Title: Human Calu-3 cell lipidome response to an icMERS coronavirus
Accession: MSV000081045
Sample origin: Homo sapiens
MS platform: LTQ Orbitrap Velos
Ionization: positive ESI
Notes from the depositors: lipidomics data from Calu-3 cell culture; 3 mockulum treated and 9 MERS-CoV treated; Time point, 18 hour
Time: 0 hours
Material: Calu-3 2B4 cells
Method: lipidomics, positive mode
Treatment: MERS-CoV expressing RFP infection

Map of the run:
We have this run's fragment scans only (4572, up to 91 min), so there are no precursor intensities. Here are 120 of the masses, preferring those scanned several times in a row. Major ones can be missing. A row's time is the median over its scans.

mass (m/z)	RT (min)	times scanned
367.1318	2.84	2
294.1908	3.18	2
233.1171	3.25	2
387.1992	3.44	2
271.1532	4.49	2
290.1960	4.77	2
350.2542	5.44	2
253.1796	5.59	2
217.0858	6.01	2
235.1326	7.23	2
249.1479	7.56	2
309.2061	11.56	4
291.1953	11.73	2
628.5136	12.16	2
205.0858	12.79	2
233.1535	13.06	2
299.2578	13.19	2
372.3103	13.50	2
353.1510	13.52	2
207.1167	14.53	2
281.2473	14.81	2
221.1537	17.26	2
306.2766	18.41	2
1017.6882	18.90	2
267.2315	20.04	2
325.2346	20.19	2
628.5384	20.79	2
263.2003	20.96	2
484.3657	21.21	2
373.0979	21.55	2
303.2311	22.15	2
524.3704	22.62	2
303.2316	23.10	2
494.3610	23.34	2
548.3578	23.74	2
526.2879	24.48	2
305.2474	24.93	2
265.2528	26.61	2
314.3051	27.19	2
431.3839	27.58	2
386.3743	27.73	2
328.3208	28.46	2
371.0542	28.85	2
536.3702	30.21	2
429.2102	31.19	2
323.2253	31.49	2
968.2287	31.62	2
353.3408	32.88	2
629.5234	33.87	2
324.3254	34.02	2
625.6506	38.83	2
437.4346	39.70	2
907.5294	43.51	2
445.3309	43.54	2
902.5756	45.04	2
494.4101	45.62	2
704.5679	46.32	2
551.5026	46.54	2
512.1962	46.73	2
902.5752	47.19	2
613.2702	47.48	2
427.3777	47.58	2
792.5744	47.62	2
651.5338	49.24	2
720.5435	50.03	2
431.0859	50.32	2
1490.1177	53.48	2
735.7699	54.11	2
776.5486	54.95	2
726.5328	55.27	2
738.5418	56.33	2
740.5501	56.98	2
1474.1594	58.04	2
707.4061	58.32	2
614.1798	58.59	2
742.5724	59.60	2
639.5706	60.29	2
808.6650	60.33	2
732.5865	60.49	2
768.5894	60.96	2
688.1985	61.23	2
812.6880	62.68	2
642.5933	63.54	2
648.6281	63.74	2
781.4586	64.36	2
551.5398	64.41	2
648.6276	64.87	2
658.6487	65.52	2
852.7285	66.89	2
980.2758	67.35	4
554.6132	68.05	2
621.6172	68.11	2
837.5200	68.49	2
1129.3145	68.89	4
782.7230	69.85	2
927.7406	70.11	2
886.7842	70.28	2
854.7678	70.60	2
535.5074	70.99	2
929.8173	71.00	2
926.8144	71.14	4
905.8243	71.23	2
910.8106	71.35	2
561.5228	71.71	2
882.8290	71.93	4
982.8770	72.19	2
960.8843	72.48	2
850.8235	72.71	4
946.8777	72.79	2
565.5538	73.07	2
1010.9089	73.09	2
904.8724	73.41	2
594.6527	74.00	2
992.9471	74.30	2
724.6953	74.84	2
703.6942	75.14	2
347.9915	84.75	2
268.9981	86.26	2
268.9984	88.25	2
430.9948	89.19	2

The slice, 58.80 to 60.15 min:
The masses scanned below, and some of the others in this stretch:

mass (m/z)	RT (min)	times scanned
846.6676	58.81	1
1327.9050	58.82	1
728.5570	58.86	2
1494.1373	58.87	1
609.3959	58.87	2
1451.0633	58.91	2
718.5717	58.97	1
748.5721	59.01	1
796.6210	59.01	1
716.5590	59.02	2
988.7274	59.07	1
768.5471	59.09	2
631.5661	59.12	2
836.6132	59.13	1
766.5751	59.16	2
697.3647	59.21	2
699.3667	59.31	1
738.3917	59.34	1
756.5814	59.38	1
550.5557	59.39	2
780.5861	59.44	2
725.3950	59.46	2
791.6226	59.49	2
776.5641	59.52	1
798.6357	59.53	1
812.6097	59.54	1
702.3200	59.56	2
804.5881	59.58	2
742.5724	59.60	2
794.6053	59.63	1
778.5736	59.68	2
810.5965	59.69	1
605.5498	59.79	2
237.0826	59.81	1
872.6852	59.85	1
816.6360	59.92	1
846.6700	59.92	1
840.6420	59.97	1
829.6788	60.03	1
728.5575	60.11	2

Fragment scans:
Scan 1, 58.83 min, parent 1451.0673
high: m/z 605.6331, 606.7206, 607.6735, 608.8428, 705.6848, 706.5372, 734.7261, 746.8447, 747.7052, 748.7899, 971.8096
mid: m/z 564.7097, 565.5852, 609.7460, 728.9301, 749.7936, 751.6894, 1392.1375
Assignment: Best ion formula, uncertain: C79H154NO17P2+. Much of the strong signal is not assigned to this ion.

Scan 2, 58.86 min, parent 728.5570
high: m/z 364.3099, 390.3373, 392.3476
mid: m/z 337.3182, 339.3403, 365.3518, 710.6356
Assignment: Composition C41H79NO7P+; not identified further. A better scan would help confirm this.

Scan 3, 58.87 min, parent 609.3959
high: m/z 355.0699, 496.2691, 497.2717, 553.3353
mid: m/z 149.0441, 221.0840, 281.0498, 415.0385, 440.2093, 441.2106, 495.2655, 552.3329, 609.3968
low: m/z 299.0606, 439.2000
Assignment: Likely siloxane background ion. (p = 0.95)

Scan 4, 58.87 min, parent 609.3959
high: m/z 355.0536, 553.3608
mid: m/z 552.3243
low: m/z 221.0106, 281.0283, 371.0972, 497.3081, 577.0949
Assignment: Best ion formula, uncertain: C38H56O4P+. What was isolated is the M+2 isotope of that ion.

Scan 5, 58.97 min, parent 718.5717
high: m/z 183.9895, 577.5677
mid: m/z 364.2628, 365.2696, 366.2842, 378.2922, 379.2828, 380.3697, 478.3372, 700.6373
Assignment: Best ion formula, uncertain: C40H81NO7P+. A better scan would help confirm this. Much of the strong signal is not assigned to this ion.

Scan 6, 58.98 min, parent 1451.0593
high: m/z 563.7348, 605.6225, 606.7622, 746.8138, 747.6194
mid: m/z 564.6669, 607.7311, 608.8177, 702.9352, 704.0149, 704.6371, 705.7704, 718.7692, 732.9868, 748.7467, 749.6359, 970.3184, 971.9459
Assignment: Best ion formula, uncertain: C79H154NO17P2+. A better scan would help confirm this. Much of the strong signal is not assigned to this ion.

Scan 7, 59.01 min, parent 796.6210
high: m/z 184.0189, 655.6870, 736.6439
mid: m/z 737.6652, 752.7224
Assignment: Best ion formula, uncertain: C46H87NO7P+. A better scan would help confirm this. Much of the strong signal is not assigned to this ion.

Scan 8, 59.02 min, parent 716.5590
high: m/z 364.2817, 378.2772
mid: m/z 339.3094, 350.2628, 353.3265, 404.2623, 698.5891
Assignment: Composition C40H79NO7P+; not identified further. A better scan would help confirm this.

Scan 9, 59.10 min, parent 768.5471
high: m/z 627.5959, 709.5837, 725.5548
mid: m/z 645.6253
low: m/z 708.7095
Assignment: Composition C41H80NNaO8P+; not identified further. A better scan would help confirm this.

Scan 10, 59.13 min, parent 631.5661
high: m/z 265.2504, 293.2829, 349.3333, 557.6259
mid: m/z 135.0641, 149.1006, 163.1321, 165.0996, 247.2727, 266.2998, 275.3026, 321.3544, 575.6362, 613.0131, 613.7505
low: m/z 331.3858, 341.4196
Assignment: Best ion formula, uncertain: C41H75O4+. A better scan would help confirm this.

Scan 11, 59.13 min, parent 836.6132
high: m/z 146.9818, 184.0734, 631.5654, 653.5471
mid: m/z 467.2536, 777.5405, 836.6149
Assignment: C46H88NNaO8P+; most likely C46H88NO8P as [M+Na]+. No structure assigned. A better scan would help confirm this. (p = 0.81).
Peak formulas, by exact mass:
- 146.9818 C2H5NaO4P+
- 467.2536 C23H41NaO6P+
- 777.5405 C43H79NaO8P+
- 836.6149 C46H88NNaO8P+ precursor

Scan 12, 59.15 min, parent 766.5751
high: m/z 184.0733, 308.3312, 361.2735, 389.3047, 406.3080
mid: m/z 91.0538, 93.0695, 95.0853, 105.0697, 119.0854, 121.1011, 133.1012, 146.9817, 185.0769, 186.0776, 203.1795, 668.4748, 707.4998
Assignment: Composition C44H81NO7P+; not identified further. (p = 1.00).
Peak formulas, by exact mass:
- 91.0538 C7H7+
- 93.0695 C7H9+
- 95.0853 C7H11+
- 105.0697 C8H9+
- 119.0854 C9H11+
- 121.1011 C9H13+
- 133.1012 C10H13+
- 184.0733 C5H15NO4P+
- 203.1795 C15H23+
- 308.3312 C21H42N+
- 361.2735 C23H37O3+
- 389.3047 C25H41O3+
- 406.3080 C21H45NO4P+
- 668.4748 C38H69O7P+•
- 707.4998 C41H72O7P+

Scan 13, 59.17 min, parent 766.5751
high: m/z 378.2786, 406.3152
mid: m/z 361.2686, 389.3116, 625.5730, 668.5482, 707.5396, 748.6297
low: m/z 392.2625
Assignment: Composition C44H81NO7P+; not identified further.

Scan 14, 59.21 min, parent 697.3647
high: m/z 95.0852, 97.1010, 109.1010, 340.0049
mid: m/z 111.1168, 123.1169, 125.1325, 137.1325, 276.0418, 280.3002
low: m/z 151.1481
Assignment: By mass alone: 137.1325 C10H17+, 125.1325 C9H17+, 123.1169 C9H15+, 111.1168 C8H15+, 109.1010 C8H13+, 97.1010 C7H13+, 95.0852 C7H11+.

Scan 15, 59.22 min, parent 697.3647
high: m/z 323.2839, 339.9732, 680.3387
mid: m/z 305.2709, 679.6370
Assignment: Candidate ion formulas, none certain: C29H59N2NaO13P+ 0.08. Precursor loses NH3 to 680.3387.

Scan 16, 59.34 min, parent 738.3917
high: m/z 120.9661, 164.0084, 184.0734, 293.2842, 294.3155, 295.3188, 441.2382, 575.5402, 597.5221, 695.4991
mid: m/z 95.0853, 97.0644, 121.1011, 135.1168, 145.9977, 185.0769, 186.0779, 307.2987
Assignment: By mass alone: 135.1168 C10H15+, 121.1011 C9H13+, 97.0644 C6H9O+, 95.0853 C7H11+.

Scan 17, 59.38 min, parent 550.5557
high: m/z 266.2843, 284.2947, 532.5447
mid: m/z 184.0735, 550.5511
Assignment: Composition C36H72NO2+; not identified further. (p = 1.00).
Peak formulas, by exact mass:
- 266.2843 C18H36N+
- 284.2947 C18H38NO+
- 532.5447 C36H70NO+
- 550.5511 C36H72NO2+ precursor

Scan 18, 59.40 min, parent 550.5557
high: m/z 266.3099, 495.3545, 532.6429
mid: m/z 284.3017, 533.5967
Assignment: Composition C36H72NO2+; not identified further. A better scan would help confirm this. Much of the strong signal is not assigned to this ion.

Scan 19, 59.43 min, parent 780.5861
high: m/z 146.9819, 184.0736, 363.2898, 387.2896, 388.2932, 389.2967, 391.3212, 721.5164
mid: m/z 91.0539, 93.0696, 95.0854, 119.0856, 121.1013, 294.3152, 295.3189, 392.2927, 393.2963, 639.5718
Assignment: Best ion formula, uncertain: C45H83NO7P+. A better scan would help confirm this. (p = 0.65).
Peak formulas, by exact mass:
- 91.0539 C7H7+
- 93.0696 C7H9+
- 95.0854 C7H11+
- 119.0856 C9H11+
- 121.1013 C9H13+
- 184.0736 C5H15NO4P+
- 294.3152 C20H40N+
- 363.2898 C23H39O3+
- 387.2896 C25H39O3+
- 391.3212 C25H43O3+
- 392.2927 C20H43NO4P+
- 639.5718 C43H75O3+
- 721.5164 C42H74O7P+

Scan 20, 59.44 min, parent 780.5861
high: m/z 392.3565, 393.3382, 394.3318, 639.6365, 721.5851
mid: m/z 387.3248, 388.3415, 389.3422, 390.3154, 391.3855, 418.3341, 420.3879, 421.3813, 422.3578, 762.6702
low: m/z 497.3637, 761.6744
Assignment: Best ion formula, uncertain: C45H83NO7P+. A better scan would help confirm this. (p = 0.69).
Peak formulas, by exact mass:
- 387.3248 C26H43O2+
- 388.3415 C22H46NO4+
- 389.3422 C26H45O2+
- 390.3154 C28H40N+
- 393.3382 C28H43N+•
- 394.3318 C24H44NO3+

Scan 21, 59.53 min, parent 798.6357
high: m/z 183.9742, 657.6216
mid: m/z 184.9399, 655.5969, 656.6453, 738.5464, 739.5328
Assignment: Best ion formula, uncertain: C46H89NO7P+. A better scan would help confirm this.

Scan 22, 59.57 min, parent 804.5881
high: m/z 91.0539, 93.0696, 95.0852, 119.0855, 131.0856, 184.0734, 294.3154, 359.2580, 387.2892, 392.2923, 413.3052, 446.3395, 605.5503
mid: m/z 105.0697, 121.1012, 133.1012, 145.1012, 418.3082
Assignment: Composition C47H83NO7P+; not identified further. (p = 0.94). Likely class: Glycerophospholipids.
Peak formulas, by exact mass:
- 91.0539 C7H7+
- 93.0696 C7H9+
- 95.0852 C7H11+
- 105.0697 C8H9+
- 119.0855 C9H11+
- 121.1012 C9H13+
- 131.0856 C10H11+
- 133.1012 C10H13+
- 145.1012 C11H13+
- 184.0734 C5H15NO4P+
- 294.3154 C20H40N+
- 359.2580 C23H35O3+
- 387.2892 C25H39O3+
- 392.2923 C20H43NO4P+
- 413.3052 C27H41O3+
- 418.3082 C22H45NO4P+
- 446.3395 C24H49NO4P+
- 605.5503 C39H73O4+

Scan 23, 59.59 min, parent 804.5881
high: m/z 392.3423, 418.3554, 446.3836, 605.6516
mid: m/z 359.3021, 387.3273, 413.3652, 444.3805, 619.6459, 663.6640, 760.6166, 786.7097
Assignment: Composition C47H83NO7P+; not identified further. A better scan would help confirm this.

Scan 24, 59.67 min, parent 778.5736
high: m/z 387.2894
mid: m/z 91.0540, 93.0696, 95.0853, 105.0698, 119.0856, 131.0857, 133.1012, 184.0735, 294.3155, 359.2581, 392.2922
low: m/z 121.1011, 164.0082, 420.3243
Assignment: Composition C45H81NO7P+; not identified further. (p = 1.00).
Peak formulas, by exact mass:
- 91.0540 C7H7+
- 93.0696 C7H9+
- 95.0853 C7H11+
- 105.0698 C8H9+
- 119.0856 C9H11+
- 121.1011 C9H13+
- 131.0857 C10H11+
- 133.1012 C10H13+
- 184.0735 C5H15NO4P+
- 294.3155 C20H40N+
- 359.2581 C23H35O3+
- 387.2894 C25H39O3+
- 392.2922 C20H43NO4P+

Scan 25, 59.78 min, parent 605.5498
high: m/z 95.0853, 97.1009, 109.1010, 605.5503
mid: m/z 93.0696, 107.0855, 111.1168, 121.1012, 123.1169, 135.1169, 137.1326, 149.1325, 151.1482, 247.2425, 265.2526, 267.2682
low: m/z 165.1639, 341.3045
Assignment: C39H73O4+; most likely C39H74O5 as [M+H-H2O]+. No structure assigned. (p = 0.95).
Peak formulas, by exact mass:
- 93.0696 C7H9+
- 95.0853 C7H11+
- 97.1009 C7H13+
- 107.0855 C8H11+
- 109.1010 C8H13+
- 111.1168 C8H15+
- 121.1012 C9H13+
- 123.1169 C9H15+
- 135.1169 C10H15+
- 137.1326 C10H17+
- 149.1325 C11H17+
- 151.1482 C11H19+
- 165.1639 C12H21+
- 247.2425 C18H31+
- 265.2526 C18H33O+
- 267.2682 C18H35O+
- 341.3045 C21H41O3+
- 605.5503 C39H73O4+ precursor

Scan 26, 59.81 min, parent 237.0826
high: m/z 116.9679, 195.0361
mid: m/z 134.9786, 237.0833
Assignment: Likely inorganic or metal-containing ion. (p = 0.93)

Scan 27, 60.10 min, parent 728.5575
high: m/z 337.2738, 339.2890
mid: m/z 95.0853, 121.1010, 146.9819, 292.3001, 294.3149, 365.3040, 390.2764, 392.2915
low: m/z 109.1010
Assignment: C41H79NO7P+; most likely C41H78NO7P as [M+H]+. No structure assigned. (p = 0.99).
Peak formulas, by exact mass:
- 95.0853 C7H11+
- 109.1010 C8H13+
- 121.1010 C9H13+
- 292.3001 C20H38N+
- 294.3149 C20H40N+
- 337.2738 C21H37O3+
- 339.2890 C21H39O3+
- 365.3040 C23H41O3+
- 390.2764 C20H41NO4P+
- 392.2915 C20H43NO4P+

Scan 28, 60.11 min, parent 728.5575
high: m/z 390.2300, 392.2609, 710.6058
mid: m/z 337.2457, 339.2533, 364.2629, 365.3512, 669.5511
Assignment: C41H79NO7P+; most likely C41H78NO7P as [M+H]+. No structure assigned. A better scan would help confirm this. (p = 0.92).
Peak formulas, by exact mass:
- 339.2533 C20H35O4+
- 364.2629 C25H34NO+
- 390.2300 C23H35O3P+•

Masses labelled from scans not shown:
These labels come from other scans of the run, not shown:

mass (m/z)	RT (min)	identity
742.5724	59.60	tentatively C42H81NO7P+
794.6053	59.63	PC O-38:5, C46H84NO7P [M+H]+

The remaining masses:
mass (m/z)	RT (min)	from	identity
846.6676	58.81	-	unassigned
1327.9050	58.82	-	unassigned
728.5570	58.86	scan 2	probably C41H79NO7P+
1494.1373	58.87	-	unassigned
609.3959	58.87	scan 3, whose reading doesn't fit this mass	unassigned
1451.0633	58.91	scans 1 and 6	tentatively C79H154NO17P2+ (the spectrum may be mixed)
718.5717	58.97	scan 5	tentatively C40H81NO7P+ (the spectrum may be mixed)
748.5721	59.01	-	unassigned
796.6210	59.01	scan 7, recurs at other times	tentatively C46H87NO7P+ (the spectrum may be mixed) (perhaps background, or a peak's tail)
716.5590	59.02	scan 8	probably C40H79NO7P+
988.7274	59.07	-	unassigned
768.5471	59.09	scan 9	probably C41H80NNaO8P+
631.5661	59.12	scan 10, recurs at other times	tentatively C41H75O4+ (perhaps background, or a peak's tail)
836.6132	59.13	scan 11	probably C46H88NO8P [M+Na]+
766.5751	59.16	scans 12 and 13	C44H81NO7P+
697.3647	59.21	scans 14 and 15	unassigned
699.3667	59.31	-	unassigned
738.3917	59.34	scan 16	unassigned
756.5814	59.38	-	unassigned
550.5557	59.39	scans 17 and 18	C36H72NO2+
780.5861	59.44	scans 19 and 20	tentatively C45H83NO7P+
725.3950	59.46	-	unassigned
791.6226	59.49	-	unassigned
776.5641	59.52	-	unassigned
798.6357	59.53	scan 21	tentatively C46H89NO7P+
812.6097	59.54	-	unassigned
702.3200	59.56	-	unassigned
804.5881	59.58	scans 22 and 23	C47H83NO7P+
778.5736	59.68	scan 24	C45H81NO7P+
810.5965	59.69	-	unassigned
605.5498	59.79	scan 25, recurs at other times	probably C39H74O5 [M+H-H2O]+ (perhaps background, or a peak's tail)
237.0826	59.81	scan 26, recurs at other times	probably an inorganic or metal-containing ion (perhaps background, or a peak's tail)
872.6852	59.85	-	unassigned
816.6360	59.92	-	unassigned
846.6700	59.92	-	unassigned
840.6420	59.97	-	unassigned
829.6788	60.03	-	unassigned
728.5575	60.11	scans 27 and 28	probably C41H78NO7P [M+H]+